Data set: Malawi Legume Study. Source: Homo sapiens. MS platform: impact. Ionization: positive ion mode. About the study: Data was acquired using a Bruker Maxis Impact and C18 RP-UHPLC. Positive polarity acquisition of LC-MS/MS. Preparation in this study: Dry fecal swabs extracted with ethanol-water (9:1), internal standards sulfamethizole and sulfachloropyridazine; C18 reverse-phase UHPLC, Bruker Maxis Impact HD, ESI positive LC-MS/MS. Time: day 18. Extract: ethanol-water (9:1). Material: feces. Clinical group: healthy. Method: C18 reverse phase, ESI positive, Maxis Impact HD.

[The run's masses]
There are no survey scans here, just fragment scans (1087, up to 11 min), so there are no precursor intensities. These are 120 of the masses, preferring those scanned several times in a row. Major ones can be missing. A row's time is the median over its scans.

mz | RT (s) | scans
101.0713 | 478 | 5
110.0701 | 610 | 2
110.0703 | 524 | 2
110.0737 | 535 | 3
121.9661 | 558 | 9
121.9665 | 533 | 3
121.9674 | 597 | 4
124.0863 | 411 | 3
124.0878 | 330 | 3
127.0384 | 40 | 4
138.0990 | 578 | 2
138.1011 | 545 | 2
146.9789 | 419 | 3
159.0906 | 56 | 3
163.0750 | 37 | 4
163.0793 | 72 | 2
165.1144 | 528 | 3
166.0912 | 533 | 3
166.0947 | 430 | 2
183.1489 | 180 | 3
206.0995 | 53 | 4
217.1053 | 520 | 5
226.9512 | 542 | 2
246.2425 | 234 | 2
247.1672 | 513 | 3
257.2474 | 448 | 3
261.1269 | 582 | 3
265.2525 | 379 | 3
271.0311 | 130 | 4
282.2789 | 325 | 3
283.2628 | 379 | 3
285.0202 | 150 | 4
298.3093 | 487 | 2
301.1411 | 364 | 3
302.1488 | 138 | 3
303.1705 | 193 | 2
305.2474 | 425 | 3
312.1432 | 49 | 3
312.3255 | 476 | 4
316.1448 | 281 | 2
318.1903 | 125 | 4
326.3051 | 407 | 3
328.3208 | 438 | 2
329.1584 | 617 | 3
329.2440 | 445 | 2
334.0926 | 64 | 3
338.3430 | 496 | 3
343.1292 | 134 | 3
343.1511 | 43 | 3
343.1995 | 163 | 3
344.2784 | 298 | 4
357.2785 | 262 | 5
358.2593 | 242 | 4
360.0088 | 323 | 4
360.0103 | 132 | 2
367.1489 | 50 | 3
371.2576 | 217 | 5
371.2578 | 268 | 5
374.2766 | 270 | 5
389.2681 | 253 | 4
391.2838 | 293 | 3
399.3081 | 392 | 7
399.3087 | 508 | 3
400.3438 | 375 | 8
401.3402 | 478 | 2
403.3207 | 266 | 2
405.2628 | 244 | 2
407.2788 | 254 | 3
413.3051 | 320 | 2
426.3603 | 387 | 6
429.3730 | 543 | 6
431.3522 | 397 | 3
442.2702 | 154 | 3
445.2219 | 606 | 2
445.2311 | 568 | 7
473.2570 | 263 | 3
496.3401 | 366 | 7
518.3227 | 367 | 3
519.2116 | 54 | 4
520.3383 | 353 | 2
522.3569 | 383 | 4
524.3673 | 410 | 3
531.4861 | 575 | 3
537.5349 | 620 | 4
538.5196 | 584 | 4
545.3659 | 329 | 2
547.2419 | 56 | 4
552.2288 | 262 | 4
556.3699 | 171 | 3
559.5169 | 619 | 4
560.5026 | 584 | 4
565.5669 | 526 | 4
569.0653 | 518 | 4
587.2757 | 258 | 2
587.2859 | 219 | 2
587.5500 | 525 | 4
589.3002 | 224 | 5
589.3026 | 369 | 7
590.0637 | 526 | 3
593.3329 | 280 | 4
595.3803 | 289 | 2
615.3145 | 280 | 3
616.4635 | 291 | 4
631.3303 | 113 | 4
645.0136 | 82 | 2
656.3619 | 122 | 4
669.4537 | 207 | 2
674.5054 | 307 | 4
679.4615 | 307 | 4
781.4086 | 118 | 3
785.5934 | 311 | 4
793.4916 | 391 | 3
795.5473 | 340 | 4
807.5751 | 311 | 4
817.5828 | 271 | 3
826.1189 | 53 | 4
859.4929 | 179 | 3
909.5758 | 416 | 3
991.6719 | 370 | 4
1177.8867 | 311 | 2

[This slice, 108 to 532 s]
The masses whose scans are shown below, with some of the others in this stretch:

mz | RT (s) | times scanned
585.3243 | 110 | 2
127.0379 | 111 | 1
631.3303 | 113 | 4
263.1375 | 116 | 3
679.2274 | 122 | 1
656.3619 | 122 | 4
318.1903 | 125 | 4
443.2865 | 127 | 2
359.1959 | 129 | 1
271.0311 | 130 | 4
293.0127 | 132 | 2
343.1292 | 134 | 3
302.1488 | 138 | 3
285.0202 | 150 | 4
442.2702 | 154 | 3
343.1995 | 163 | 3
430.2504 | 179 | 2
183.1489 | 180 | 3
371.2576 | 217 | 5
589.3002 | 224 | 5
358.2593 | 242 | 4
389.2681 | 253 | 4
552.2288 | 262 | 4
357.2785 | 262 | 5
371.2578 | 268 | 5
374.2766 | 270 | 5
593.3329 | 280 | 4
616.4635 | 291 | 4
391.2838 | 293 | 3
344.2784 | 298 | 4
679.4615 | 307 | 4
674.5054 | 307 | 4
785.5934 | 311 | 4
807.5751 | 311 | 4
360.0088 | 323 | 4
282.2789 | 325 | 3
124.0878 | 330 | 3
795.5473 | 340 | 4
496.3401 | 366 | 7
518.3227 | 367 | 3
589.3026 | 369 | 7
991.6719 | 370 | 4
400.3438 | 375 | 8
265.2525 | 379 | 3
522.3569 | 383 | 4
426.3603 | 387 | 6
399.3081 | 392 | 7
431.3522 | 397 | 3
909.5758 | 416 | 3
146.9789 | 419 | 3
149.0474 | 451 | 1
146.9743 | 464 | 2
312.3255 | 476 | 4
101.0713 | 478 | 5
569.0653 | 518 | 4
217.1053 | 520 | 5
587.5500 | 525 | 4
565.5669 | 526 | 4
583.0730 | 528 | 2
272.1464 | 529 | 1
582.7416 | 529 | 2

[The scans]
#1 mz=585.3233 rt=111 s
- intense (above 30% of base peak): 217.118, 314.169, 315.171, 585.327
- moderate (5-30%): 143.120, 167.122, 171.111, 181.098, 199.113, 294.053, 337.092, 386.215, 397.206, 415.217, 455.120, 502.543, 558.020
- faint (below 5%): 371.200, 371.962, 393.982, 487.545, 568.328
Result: Likely formula C26H44N6O9 ([M+H]+, ion C26H45N6O9+). This scan alone may not settle the call. Confidence 0.90.
Annotated peaks: 181.098 C9H13N2O2+; 217.118 C9H17N2O4+; 337.092 C16H17O8+; 415.217 C18H31N4O7+; 585.327 C26H45N6O9+ precursor
Chance of each structure for C26H44N6O9 [M+H]+: 0.12 CC(N)C(=O)NC(C(=O)NC(C(=O)N1CCCC1C(=O)N1CCCC1C(=O)NC(C(=O)O)C(C)O)C(C)O)C(C)C (in silico); 0.88 not listed

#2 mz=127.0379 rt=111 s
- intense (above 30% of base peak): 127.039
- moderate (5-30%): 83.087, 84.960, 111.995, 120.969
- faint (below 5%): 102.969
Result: Likely inorganic or metal-containing ion. This scan alone may not settle the call. Confidence 0.78.

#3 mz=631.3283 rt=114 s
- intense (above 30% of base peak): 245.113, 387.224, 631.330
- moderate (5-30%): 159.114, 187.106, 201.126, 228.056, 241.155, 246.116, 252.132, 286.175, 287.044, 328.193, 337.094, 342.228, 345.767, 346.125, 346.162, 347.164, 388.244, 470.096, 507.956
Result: Likely formula C27H46N6O11 ([M+H]+, ion C27H47N6O11+). This scan alone may not settle the call. Confidence 0.80.
Annotated peaks: 201.126 C12H15N3+•; 241.155 C12H21N2O3+; 245.113 C10H17N2O5+; 286.175 C11H22N6O3+•; 328.193 C20H26NO3+; 347.164 C23H23O3+; 388.244 C18H34N3O6+; 631.330 C27H47N6O11+ precursor

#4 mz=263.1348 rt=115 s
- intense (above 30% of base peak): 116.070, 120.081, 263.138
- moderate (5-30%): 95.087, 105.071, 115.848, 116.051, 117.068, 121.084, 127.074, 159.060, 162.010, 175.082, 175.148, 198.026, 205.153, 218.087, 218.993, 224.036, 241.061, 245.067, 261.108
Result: Fragments with one fitting formula: 120.081 C8H10N+, 116.070 C5H10NO2+.

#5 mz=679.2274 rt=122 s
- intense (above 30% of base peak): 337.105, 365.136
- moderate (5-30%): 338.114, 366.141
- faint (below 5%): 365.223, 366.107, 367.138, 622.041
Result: Ranked ion formulas (unconfirmed): C38H35N2O10+, score 0.10.

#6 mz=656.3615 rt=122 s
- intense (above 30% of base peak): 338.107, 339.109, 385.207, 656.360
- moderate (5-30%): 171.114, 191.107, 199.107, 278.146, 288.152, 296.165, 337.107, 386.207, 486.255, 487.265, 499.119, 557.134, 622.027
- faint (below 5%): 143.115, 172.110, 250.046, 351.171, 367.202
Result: Likely formula C29H49N7O10 ([M+H]+, ion C29H50N7O10+). This scan alone may not settle the call. Confidence 0.84.
Annotated peaks: 191.107 C12H15O2+; 199.107 C9H15N2O3+; 250.046 C10H8N3O5+; 278.146 C9H20N5O5+; 288.152 C7H22N5O7+; 296.165 C19H22NO2+; 351.171 C21H23N2O3+; 486.255 C21H36N5O8+; 487.265 C23H39N2O9+; 656.360 C29H50N7O10+ precursor
Chance of each structure for C29H49N7O10 [M+H]+: 0.12 CC(N)C(=O)NC(C(=O)NC(C(=O)N1CCCC1C(=O)N1CCCC1C(=O)NC(C(=O)NC(C)C(=O)O)C(C)O)C(C)O)C(C)C (in silico); 0.88 not listed

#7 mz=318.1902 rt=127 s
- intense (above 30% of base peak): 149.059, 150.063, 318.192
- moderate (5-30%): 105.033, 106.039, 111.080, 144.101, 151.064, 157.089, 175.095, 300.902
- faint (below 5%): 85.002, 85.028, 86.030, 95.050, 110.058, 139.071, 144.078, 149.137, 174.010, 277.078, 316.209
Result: Composition C15H28NO6+; not identified further. This scan alone may not settle the call.

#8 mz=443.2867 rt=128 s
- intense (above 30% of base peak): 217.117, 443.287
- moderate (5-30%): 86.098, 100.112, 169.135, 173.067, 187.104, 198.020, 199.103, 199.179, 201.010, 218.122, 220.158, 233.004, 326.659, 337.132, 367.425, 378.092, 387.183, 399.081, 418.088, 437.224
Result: Best ion formula, uncertain: C21H39N4O6+. This scan alone may not settle the call.

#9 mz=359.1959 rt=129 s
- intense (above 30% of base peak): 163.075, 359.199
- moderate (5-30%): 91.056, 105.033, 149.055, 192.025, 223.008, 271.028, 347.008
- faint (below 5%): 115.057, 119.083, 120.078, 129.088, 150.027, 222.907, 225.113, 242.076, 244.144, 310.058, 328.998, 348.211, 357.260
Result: Likely formula C20H26N2O4 ([M+H]+, ion C20H27N2O4+). Confidence 0.73.
Annotated peaks: 105.033 C7H5O+; 149.055 C4H9N2O4+; 163.075 C10H11O2+; 225.113 C12H17O4+; 359.199 C20H27N2O4+ precursor

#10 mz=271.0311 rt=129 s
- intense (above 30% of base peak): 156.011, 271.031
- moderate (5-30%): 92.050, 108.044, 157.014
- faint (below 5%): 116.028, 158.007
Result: C9H10N4O2S2, seen as [M+H]+. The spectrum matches sulfamethizole, S(=O)(=O)(Nc1nnc(C)s1)c1ccc(N)cc1 (MSI level 2).
Annotated peaks: 92.050 C6H6N+; 108.044 C6H6NO+; 116.028 C3H6N3S+; 156.011 C6H6NO2S+; 271.031 C9H11N4O2S2+ precursor

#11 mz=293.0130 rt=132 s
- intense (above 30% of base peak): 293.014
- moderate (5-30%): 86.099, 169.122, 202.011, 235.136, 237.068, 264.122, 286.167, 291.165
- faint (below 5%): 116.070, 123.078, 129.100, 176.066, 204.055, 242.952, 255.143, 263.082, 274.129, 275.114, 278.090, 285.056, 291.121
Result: Elutes with scan 10, and together they fit one molecule, C9H10N4O2S2, as [M+H]+ there and [M+Na]+ here. That would make the ion C9H10N4NaO2S2+.

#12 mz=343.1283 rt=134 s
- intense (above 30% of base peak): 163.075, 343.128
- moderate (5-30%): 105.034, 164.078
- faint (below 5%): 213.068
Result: Likely formula C18H18N2O5 ([M+H]+, ion C18H19N2O5+). This scan alone may not settle the call. Confidence 0.73.
Annotated peaks: 105.034 C7H5O+; 163.075 C10H11O2+; 343.128 C18H19N2O5+ precursor

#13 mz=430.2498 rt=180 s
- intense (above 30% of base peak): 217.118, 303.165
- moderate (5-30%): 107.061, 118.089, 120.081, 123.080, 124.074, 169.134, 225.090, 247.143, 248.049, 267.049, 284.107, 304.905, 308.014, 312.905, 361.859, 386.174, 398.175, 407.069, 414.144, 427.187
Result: Fragments with one fitting formula: 169.134 C9H17N2O+, 120.081 C8H10N+, 107.061 C6H7N2+.

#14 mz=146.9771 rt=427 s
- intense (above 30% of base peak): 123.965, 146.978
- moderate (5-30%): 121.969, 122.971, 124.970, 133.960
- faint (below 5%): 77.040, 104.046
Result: Likely inorganic or metal-containing ion. Confidence 0.80.

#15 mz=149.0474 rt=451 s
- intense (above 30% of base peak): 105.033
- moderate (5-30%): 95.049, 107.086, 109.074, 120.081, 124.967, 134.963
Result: Fragments with one fitting formula: 95.049 C6H7O+.

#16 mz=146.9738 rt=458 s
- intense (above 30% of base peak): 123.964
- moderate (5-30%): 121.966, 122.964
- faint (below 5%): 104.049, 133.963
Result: Likely inorganic or metal-containing ion. Confidence 0.80.

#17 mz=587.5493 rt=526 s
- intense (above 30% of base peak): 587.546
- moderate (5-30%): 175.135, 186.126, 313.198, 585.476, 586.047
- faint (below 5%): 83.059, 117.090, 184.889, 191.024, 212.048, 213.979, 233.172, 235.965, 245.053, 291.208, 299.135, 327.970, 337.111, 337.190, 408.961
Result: Best ion formula, uncertain: C36H72N2NaO2+. Another ion of the same compound would help confirm this.

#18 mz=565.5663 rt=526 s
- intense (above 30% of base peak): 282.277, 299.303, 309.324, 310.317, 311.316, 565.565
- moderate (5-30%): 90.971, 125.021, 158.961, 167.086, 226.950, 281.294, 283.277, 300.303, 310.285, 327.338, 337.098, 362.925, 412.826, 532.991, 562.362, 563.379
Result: Best ion formula, uncertain: C36H73N2O2+.

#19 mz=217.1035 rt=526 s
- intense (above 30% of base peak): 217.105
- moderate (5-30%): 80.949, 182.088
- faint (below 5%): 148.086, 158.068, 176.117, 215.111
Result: Likely inorganic or metal-containing ion. This scan alone may not settle the call. Confidence 0.75.

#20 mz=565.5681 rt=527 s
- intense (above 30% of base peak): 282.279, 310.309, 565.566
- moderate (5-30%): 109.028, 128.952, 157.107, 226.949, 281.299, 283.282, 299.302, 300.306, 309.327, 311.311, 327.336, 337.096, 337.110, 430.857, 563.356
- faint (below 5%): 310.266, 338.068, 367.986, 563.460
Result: [M+H]+ of C36H72N2O2; probably N-[2-(hexadecanoylamino)ethyl]octadecanamide, CCCCCCCCCCCCCCCCCC(=O)NCCNC(=O)CCCCCCCCCCCCCCC or a near isomer. This scan alone may not settle the call. Confidence 0.74.
Annotated peaks: 109.028 C6H5O2+; 282.279 C18H36NO+; 309.327 C20H41N2+; 310.309 C20H40NO+; 327.336 C20H43N2O+; 565.566 C36H73N2O2+ precursor

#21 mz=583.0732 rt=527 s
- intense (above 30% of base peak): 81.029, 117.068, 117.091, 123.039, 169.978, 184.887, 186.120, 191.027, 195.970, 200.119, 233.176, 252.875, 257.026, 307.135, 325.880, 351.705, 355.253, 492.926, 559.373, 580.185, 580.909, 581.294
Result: Likely inorganic or metal-containing ion. This scan alone may not settle the call. Confidence 0.78.

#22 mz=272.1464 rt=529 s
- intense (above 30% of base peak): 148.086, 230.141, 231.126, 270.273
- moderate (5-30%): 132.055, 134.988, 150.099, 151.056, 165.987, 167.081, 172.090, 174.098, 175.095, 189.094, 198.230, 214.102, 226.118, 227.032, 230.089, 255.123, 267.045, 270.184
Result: Fragments with one fitting formula: 148.086 C8H10N3+, 132.055 C7H6N3+.

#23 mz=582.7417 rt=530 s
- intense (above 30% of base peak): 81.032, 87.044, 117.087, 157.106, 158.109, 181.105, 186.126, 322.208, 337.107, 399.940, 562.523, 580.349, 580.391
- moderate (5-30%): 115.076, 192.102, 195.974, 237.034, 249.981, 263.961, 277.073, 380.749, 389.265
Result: Fragments with one fitting formula: 115.076 C6H11O2+, 87.044 C4H7O2+.

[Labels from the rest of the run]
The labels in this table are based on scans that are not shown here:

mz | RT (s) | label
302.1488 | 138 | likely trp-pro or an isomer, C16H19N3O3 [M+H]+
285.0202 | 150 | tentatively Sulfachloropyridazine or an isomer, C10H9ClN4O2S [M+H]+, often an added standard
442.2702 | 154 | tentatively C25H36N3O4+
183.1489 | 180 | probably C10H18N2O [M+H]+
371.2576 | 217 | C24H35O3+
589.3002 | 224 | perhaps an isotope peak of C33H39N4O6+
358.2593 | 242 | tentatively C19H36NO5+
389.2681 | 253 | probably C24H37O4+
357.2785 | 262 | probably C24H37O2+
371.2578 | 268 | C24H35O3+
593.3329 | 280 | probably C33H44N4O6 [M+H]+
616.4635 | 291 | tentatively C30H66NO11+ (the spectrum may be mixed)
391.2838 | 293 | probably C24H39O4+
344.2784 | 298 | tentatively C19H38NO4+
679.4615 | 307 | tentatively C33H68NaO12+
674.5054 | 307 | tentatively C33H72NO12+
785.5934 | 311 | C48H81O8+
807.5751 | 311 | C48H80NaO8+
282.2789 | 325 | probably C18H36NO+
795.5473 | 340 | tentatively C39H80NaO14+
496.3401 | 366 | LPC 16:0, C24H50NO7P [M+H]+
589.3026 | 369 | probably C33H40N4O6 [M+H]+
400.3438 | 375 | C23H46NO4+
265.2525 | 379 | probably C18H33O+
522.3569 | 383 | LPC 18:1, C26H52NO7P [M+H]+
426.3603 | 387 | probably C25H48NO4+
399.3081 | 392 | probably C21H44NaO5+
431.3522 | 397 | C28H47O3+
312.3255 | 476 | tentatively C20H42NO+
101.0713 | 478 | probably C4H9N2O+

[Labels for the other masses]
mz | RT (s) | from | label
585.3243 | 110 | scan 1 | probably C26H44N6O9 [M+H]+
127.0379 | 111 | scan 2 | probably an inorganic or metal-containing ion
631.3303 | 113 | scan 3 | probably C27H46N6O11 [M+H]+
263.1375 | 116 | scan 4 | unknown
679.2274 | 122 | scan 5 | unknown
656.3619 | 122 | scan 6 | probably C29H49N7O10 [M+H]+
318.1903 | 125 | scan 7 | probably C15H28NO6+
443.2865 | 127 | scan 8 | tentatively C21H39N4O6+
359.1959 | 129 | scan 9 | probably C20H26N2O4 [M+H]+
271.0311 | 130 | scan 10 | putatively sulfamethizole, C9H10N4O2S2 [M+H]+, often an added standard
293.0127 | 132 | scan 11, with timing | probably [M+Na]+ of the molecule that gives 271.0311 (putatively sulfamethizole), often an added standard
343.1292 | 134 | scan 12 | probably C18H18N2O5 [M+H]+
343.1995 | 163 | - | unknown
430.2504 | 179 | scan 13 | unknown
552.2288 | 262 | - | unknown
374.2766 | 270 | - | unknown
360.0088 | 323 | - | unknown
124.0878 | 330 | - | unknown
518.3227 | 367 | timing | probably [M+Na]+ of the molecule that gives 496.3401 (LPC 16:0)
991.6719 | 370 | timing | probably [2M+H]+ of the molecule that gives 496.3401 (LPC 16:0)
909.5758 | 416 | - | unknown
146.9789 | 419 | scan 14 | probably an inorganic or metal-containing ion
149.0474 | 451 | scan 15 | unknown
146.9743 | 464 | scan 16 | probably an inorganic or metal-containing ion
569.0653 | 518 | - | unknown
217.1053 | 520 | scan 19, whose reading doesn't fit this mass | unknown
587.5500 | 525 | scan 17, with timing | probably [M+Na]+ of the molecule that gives 565.5669 (likely N-[2-(hexadecanoylamino)ethyl]octadecanamide or an isomer), usually a lab contaminant
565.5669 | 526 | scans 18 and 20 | likely N-[2-(hexadecanoylamino)ethyl]octadecanamide or an isomer, C36H72N2O2 [M+H]+, usually a lab contaminant
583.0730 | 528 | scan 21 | probably an inorganic or metal-containing ion
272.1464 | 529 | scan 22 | unknown
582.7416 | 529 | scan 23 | unknown

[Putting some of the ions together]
- At 130 s, 2 masses probably come from one molecule, putatively sulfamethizole (C9H10N4O2S2), often an added standard: 271.0311 [M+H]+ and 293.0127 [M+Na]+.
- At 366 s, 3 masses probably come from one molecule, LPC 16:0 (C24H50NO7P): 496.3401 [M+H]+, 518.3227 [M+Na]+ and 991.6719 [2M+H]+.
- At 526 s, 2 masses probably come from one molecule, likely N-[2-(hexadecanoylamino)ethyl]octadecanamide or an isomer (C36H72N2O2), usually a lab contaminant: 565.5669 [M+H]+ and 587.5500 [M+Na]+.